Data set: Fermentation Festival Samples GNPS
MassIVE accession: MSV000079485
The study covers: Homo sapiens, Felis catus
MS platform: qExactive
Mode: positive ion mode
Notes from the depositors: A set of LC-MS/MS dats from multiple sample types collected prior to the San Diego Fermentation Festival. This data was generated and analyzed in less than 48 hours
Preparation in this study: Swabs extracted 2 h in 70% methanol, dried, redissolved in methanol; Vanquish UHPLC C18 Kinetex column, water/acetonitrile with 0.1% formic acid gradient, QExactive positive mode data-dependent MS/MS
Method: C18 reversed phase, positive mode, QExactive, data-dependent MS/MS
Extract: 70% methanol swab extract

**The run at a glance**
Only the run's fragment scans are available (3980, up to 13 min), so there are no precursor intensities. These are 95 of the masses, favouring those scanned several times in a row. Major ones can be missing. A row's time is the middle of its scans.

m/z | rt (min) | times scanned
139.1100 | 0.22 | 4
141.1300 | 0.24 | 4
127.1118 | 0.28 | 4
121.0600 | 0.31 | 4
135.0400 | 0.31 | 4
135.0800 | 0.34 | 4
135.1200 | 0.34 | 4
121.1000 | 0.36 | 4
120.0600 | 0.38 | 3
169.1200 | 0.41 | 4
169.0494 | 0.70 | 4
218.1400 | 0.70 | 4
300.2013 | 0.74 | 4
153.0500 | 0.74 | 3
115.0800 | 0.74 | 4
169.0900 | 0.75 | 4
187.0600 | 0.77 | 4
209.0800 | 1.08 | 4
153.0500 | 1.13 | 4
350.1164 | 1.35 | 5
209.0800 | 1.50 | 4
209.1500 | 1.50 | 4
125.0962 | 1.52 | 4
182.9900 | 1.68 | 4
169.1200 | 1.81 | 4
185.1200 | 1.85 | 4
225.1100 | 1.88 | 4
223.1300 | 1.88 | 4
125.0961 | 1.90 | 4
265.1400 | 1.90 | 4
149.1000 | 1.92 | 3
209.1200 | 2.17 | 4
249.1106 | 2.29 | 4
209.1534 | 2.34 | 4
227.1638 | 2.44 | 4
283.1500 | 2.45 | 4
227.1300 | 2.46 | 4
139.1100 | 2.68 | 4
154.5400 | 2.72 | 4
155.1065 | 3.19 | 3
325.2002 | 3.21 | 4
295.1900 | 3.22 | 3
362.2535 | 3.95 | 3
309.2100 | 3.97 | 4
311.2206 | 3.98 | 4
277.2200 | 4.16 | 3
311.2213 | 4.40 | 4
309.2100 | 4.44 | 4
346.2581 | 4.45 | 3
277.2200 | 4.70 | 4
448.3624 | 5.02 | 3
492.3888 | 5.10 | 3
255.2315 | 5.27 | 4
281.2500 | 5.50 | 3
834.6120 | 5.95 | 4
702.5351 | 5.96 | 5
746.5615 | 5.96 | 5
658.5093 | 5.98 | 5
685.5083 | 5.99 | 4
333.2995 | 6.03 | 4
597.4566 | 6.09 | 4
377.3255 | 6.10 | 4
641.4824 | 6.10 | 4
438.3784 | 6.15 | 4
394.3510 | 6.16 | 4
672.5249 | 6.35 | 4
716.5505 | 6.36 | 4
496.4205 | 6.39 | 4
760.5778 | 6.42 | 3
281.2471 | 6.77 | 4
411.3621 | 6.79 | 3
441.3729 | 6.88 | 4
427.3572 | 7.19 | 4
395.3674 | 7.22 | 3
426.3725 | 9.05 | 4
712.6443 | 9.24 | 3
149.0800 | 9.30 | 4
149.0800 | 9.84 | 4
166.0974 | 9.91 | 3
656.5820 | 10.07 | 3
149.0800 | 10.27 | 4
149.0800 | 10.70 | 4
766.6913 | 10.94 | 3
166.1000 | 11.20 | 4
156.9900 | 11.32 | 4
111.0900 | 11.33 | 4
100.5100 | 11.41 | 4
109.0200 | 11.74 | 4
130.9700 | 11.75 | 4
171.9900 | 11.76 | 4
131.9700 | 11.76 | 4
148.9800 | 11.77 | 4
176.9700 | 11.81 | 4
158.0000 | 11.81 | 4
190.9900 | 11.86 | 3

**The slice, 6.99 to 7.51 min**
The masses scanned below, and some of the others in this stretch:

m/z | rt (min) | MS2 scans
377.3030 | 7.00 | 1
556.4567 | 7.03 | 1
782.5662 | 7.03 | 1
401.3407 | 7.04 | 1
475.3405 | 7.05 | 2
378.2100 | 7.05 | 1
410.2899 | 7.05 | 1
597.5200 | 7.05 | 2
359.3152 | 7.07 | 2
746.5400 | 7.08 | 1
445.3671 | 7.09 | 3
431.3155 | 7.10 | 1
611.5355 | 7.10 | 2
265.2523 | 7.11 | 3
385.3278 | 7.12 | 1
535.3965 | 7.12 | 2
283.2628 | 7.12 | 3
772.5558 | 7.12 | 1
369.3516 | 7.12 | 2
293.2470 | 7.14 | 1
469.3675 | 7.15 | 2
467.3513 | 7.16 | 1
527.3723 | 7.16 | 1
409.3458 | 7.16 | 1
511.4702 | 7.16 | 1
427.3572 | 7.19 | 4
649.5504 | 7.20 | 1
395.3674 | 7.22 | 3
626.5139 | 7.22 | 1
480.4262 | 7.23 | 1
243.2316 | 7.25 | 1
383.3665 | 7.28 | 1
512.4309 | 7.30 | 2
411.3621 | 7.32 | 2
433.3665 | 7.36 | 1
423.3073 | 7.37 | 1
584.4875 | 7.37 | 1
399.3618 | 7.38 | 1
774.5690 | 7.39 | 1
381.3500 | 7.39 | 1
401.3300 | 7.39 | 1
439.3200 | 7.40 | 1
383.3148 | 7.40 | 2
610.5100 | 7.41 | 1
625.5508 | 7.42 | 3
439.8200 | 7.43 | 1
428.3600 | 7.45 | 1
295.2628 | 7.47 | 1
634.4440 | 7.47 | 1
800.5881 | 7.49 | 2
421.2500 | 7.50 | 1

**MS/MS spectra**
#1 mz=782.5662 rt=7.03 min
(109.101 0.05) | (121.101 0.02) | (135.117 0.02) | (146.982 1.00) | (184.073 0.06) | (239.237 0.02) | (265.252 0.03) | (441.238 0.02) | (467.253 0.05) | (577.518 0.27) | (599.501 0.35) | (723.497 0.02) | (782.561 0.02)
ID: [M+Na]+ of C42H82NO8P. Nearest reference: PC 34:1; the fit is partial. Sum composition; the individual chains are not resolved. (phosphatidylcholine).
Peak assignments:
  782.561: C42H82NNaO8P+ precursor
  723.497: C39H73NaO8P+ (loss of C3H9N)
  467.253: C23H41NaO6P+
  441.238: C21H39NaO6P+
  265.252: C18H33O+
  239.237: C16H31O+
  146.982: C2H5NaO4P+
  135.117: C10H15+
  109.101: C8H13+

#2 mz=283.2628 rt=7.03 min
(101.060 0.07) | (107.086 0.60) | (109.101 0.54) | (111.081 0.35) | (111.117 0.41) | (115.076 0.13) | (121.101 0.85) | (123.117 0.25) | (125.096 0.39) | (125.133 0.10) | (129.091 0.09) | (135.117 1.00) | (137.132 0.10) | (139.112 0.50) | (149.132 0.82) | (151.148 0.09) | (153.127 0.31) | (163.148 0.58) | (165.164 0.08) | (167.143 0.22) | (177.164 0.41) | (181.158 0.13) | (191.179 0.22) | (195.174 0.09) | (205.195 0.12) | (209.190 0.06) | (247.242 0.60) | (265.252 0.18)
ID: Tentative: FA 18:1 (C18H34O2, [M+H]+). Compound class: fatty acid.
Peak assignments:
  265.252: C18H33O+ (loss of H2O)
  247.242: C18H31+ (loss of 2 H2O)
  209.190: C14H25O+ (loss of C4H10O)
  205.195: C15H25+
  195.174: C13H23O+ (loss of C5H12O)
  181.158: C12H21O+
  167.143: C11H19O+
  165.164: C12H21+
  153.127: C10H17O+
  151.148: C11H19+
  149.132: C11H17+
  139.112: C9H15O+
  137.132: C10H17+
  135.117: C10H15+
  129.091: C7H13O2+
  125.133: C9H17+
  125.096: C8H13O+
  123.117: C9H15+
  115.076: C6H11O2+
  111.117: C8H15+
  111.081: C7H11O+
  109.101: C8H13+
  107.086: C8H11+

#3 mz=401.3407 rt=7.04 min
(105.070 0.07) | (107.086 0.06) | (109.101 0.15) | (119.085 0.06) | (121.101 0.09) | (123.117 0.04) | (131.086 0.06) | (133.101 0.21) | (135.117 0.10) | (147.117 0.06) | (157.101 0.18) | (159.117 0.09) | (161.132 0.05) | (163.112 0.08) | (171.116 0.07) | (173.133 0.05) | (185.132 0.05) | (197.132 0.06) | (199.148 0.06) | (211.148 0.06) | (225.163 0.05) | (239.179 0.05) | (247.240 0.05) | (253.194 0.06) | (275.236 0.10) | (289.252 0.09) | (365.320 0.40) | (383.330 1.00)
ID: Formula C27H44O2, ion [M+H]+. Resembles 7-Oxocholesterol (CC(C)CCCC(C)C1CCC2C3C(=O)C=C4CC(O)CCC4(C)C3CCC12C) but not peak for peak; possibly an isomer. (Steroids and steroid derivatives).
Peak assignments:
  383.330: C27H43O+ (loss of H2O)
  365.320: C27H41+ (loss of 2 H2O)
  275.236: C19H31O+
  211.148: C16H19+
  199.148: C15H19+
  197.132: C15H17+
  185.132: C14H17+
  173.133: C13H17+
  171.116: C13H15+
  163.112: C11H15O+
  159.117: C12H15+
  157.101: C12H13+
  147.117: C11H15+
  135.117: C10H15+
  133.101: C10H13+
  131.086: C10H11+
  123.117: C9H15+
  119.085: C9H11+
  109.101: C8H13+
  107.086: C8H11+
  105.070: C8H9+

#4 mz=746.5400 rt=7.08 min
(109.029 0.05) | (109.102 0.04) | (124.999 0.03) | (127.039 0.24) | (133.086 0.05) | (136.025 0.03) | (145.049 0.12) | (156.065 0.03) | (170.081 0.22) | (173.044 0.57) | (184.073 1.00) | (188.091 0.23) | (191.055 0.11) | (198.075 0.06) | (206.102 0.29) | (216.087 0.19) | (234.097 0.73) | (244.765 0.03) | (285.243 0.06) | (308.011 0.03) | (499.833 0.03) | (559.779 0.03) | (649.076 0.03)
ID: Small ions: 170.081 C8H12NO3+, 127.039 C6H7O3+, 109.029 C6H5O2+.

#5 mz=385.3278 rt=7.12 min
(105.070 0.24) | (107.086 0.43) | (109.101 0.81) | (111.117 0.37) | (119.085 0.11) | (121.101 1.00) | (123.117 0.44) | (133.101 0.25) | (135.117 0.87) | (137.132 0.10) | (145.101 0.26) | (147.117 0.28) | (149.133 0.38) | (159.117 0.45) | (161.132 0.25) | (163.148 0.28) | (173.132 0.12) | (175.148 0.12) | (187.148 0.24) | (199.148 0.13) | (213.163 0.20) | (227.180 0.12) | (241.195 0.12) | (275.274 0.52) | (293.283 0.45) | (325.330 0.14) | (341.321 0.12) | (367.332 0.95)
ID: Small ions: 173.132 C13H17+, 163.148 C12H19+, 161.132 C12H17+, 159.117 C12H15+, 149.133 C11H17+, 147.117 C11H15+, 145.101 C11H13+, 137.132 C10H17+, 135.117 C10H15+, 133.101 C10H13+, 123.117 C9H15+, 119.085 C9H11+, 111.117 C8H15+, 109.101 C8H13+, 107.086 C8H11+, 105.070 C8H9+.

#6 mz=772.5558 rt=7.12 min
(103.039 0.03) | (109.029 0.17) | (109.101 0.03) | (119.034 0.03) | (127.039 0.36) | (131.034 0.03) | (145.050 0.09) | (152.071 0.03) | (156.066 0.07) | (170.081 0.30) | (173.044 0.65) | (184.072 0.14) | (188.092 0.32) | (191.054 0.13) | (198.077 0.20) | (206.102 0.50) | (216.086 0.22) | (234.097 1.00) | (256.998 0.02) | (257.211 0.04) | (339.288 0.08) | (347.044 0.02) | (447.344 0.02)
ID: Small ions: 156.066 C7H10NO3+, 127.039 C6H7O3+, 109.029 C6H5O2+.

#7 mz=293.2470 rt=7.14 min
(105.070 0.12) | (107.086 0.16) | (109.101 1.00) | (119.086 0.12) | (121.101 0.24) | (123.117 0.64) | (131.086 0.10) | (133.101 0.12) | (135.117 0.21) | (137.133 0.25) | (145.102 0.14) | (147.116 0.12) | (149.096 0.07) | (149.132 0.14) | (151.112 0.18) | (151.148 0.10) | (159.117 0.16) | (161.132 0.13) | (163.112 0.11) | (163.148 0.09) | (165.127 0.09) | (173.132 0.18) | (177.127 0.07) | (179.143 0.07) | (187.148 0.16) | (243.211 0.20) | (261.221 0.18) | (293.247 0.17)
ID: Small ions: 163.148 C12H19+, 161.132 C12H17+, 151.148 C11H19+, 149.132 C11H17+, 149.096 C10H13O+, 147.116 C11H15+, 137.133 C10H17+, 135.117 C10H15+, 133.101 C10H13+, 123.117 C9H15+, 119.086 C9H11+, 109.101 C8H13+, 107.086 C8H11+, 105.070 C8H9+.

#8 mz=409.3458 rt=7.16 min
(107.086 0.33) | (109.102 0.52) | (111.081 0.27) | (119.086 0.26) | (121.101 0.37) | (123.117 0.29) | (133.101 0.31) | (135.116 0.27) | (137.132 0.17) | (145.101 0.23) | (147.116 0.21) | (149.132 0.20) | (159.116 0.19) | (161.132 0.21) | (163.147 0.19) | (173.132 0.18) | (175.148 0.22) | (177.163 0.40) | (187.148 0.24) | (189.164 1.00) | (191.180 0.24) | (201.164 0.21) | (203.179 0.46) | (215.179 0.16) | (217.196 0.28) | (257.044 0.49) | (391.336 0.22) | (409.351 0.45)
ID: Small ions: 173.132 C13H17+, 163.147 C12H19+, 161.132 C12H17+, 159.116 C12H15+, 149.132 C11H17+, 147.116 C11H15+, 145.101 C11H13+, 137.132 C10H17+, 135.116 C10H15+, 133.101 C10H13+, 123.117 C9H15+, 119.086 C9H11+, 111.081 C7H11O+, 109.102 C8H13+, 107.086 C8H11+.

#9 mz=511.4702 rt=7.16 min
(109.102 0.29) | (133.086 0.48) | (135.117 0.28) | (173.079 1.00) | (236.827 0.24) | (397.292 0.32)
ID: Small ions: 135.117 C10H15+, 109.102 C8H13+.

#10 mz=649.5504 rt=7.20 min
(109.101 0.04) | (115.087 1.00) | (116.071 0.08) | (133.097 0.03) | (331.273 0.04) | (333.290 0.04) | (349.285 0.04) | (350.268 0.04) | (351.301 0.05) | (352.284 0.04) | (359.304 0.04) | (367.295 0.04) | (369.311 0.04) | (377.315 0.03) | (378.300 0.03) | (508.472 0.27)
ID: Small ions: 116.071 C5H10NO2+, 115.087 C5H11N2O+.

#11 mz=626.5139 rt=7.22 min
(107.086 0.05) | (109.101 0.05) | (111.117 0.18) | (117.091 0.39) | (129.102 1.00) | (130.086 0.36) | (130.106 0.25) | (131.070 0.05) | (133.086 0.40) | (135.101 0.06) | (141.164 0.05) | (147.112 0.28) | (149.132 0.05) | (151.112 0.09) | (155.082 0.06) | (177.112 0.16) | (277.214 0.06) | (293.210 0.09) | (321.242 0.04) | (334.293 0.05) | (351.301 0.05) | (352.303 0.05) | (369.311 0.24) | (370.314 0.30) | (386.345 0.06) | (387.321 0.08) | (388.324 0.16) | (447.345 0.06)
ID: Small ions: 151.112 C10H15O+, 147.112 C6H15N2O2+, 135.101 C6H15O3+, 133.086 C6H13O3+, 131.070 C6H11O3+, 130.086 C6H12NO2+, 129.102 C6H13N2O+, 117.091 C6H13O2+, 111.117 C8H15+. Commonly read as 133.086 (polyethylene glycol unit), though other structures fit.

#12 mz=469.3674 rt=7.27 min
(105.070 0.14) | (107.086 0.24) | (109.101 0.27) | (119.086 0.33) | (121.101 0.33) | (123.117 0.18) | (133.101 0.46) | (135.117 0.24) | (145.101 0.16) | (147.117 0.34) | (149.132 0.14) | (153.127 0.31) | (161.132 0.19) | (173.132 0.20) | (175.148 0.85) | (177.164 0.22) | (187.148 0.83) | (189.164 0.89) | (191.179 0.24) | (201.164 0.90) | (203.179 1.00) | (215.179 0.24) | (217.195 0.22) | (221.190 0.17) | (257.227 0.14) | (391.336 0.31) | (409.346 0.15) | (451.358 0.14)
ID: Level 3: C31H48O3 | [M+H]+ | methyl betulonate or isomer | CC1(C)C(=O)CCC2(C)C1CCC1(C)C2CCC2C3C(C(=C)C)CCC3(C(=O)OC)CCC21C. Class: Lipids and lipid-like molecules > Prenol lipids.
Peak assignments:
  451.358: C31H47O2+ (loss of H2O)
  409.346: C29H45O+ (loss of C2H4O2)
  391.336: C29H43+ (loss of C2H6O3)
  221.190: C15H25O+
  215.179: C16H23+
  203.179: C15H23+
  201.164: C15H21+
  191.179: C14H23+
  189.164: C14H21+
  187.148: C14H19+
  177.164: C13H21+
  175.148: C13H19+
  173.132: C13H17+
  161.132: C12H17+
  149.132: C11H17+
  147.117: C11H15+
  145.101: C11H13+
  135.117: C10H15+
  133.101: C10H13+
  123.117: C9H15+
  119.086: C9H11+
  109.101: C8H13+
  107.086: C8H11+
  105.070: C8H9+

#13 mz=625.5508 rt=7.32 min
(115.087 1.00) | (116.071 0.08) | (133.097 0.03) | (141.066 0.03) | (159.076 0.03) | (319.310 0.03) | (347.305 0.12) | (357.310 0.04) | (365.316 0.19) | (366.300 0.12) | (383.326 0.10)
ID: Level 3: C37H72N2O5 | [M+H]+ | NAOrn with 2 chains, 32:0 in total or isomer.
Peak assignments:
  383.326: C22H43N2O3+
  366.300: C22H40NO3+
  365.316: C22H41N2O2+
  357.310: C20H41N2O3+
  319.310: C21H39N2+
  141.066: C6H9N2O2+
  133.097: C5H13N2O2+
  116.071: C5H10NO2+
  115.087: C5H11N2O+

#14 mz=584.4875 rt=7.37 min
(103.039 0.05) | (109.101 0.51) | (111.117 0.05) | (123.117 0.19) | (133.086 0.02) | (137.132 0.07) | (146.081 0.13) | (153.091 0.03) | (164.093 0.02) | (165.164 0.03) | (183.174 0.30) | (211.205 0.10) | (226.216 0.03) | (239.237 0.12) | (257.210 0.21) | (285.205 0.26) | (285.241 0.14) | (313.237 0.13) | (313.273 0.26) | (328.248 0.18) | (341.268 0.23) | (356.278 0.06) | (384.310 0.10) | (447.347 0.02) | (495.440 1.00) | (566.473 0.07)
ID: Small ions: 146.081 C6H12NO3+, 137.132 C10H17+, 123.117 C9H15+, 111.117 C8H15+, 109.101 C8H13+, 103.039 C4H7O3+.

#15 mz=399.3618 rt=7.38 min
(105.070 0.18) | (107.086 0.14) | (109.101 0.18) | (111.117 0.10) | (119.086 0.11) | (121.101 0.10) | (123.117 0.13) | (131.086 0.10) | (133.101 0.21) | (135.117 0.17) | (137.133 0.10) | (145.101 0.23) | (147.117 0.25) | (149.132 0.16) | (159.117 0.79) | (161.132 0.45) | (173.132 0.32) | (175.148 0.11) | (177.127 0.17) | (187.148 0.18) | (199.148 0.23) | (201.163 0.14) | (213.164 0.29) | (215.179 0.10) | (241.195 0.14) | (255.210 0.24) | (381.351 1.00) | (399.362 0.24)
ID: Level 3: C28H46O | [M+H]+ | Brassicasterol or isomer | CC(C)C(C)C=CC(C)C1CCC2C3CC=C4CC(O)CCC4(C)C3CCC12C. Belongs to Lipids and lipid-like molecules > Steroids and steroid derivatives.
Peak assignments:
  399.362: C28H47O+ precursor
  381.351: C28H45+ (loss of H2O)
  255.210: C19H27+
  213.164: C16H21+
  201.163: C15H21+
  199.148: C15H19+
  187.148: C14H19+
  177.127: C12H17O+
  173.132: C13H17+
  161.132: C12H17+
  159.117: C12H15+
  149.132: C11H17+
  147.117: C11H15+
  145.101: C11H13+
  135.117: C10H15+
  133.101: C10H13+
  131.086: C10H11+
  119.086: C9H11+
  107.086: C8H11+

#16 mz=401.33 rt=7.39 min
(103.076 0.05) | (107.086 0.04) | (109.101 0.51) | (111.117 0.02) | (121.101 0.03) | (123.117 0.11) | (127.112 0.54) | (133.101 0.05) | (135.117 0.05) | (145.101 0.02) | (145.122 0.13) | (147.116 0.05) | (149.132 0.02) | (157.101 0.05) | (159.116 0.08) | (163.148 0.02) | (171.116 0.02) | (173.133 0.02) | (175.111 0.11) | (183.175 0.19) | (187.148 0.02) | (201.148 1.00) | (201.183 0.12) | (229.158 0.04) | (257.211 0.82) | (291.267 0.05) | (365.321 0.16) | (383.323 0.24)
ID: Small ions: 159.116 C12H15+, 147.116 C11H15+, 145.122 C8H17O2+, 127.112 C8H15O+, 123.117 C9H15+, 109.101 C8H13+, 103.076 C5H11O2+.

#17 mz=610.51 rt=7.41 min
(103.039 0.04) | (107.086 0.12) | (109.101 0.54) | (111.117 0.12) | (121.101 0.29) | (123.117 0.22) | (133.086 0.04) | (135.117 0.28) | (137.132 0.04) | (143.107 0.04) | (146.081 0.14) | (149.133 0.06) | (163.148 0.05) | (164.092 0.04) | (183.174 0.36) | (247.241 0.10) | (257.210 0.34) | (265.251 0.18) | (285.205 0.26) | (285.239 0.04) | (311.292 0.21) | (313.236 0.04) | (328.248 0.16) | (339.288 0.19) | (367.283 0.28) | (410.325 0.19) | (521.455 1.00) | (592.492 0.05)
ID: Small ions: 149.133 C11H17+, 146.081 C6H12NO3+, 135.117 C10H15+, 123.117 C9H15+, 111.117 C8H15+, 109.101 C8H13+, 107.086 C8H11+.

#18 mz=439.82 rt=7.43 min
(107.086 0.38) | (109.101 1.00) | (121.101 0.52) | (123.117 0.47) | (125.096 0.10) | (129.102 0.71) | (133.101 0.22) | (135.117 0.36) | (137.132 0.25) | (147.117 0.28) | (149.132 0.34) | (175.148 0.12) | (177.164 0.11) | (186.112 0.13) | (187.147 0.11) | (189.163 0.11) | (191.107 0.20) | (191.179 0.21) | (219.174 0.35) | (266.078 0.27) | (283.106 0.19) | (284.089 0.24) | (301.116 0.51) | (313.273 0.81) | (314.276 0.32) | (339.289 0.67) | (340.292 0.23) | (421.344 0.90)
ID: Small ions: 149.132 C11H17+, 147.117 C11H15+, 137.132 C10H17+, 135.117 C10H15+, 133.101 C10H13+, 129.102 C6H13N2O+, 125.096 C8H13O+, 123.117 C9H15+, 109.101 C8H13+, 107.086 C8H11+.

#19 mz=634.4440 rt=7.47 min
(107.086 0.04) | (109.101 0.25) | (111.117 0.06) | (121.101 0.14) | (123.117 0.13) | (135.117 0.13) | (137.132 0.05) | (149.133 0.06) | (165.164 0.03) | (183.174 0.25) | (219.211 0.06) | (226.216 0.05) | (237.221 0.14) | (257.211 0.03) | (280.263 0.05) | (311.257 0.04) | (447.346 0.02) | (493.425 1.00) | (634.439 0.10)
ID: Level 3: PE 28:1 | C33H64NO8P | [M+H]+. Only the total of carbons and double bonds is known.
Peak assignments:
  634.439: C33H65NO8P+ precursor
  493.425: C31H57O4+
  311.257: C19H35O3+
  280.263: C18H34NO+
  237.221: C16H29O+
  226.216: C14H28NO+
  219.211: C16H27+
  183.174: C12H23O+
  149.133: C11H17+
  137.132: C10H17+
  135.117: C10H15+
  123.117: C9H15+
  111.117: C8H15+
  109.101: C8H13+

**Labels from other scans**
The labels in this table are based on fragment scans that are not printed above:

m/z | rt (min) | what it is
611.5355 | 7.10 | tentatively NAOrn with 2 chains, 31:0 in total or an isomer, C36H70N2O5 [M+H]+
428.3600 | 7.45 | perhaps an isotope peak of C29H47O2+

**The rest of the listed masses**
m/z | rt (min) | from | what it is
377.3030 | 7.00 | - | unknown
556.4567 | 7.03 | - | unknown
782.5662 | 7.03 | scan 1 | tentatively PC 34:1 or an isomer, C42H82NO8P [M+Na]+
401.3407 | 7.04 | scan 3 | tentatively 7-Oxocholesterol or an isomer, C27H44O2 [M+H]+
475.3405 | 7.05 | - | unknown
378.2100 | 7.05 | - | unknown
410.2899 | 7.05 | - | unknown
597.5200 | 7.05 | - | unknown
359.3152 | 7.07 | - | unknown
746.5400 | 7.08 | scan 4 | unknown
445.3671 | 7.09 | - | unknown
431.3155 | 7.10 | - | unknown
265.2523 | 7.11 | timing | probably [M+H-H2O]+ of the molecule that gives 283.2628 (tentatively FA 18:1 or an isomer)
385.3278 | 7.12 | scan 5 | unknown
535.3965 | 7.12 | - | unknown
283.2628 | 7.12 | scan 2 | tentatively FA 18:1 or an isomer, C18H34O2 [M+H]+
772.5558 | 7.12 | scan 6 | unknown
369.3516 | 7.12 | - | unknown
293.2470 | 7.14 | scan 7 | unknown
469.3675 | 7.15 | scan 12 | tentatively methyl betulonate or an isomer, C31H48O3 [M+H]+
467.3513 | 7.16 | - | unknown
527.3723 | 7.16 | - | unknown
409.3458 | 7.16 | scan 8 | unknown
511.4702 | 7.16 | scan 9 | unknown
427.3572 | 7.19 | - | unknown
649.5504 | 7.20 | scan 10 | unknown
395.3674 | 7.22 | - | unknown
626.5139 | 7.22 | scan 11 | unknown
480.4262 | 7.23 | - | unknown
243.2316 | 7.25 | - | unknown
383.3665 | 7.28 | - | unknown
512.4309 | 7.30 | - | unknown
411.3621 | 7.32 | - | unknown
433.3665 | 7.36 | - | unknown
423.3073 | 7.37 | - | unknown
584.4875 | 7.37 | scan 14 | unknown
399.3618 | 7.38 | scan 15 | tentatively Brassicasterol or an isomer, C28H46O [M+H]+
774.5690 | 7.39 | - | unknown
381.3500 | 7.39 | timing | probably [M+H-H2O]+ of the molecule that gives 399.3618 (tentatively Brassicasterol or an isomer)
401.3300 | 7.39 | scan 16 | unknown
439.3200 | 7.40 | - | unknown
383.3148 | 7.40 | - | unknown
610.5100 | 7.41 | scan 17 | unknown
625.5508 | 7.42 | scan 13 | tentatively NAOrn with 2 chains, 32:0 in total or an isomer, C37H72N2O5 [M+H]+
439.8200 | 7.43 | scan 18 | unknown
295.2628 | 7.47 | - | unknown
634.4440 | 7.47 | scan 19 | PE 28:1, C33H64NO8P [M+H]+
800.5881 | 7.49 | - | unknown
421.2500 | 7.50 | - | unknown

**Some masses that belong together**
- At 7.12 min, 2 masses probably come from one molecule, tentatively FA 18:1 or an isomer (C18H34O2): 283.2628 [M+H]+ and 265.2523 [M+H-H2O]+.
- At 7.38 min, 2 masses probably come from one molecule, tentatively Brassicasterol or an isomer (C28H46O): 399.3618 [M+H]+ and 381.3500 [M+H-H2O]+.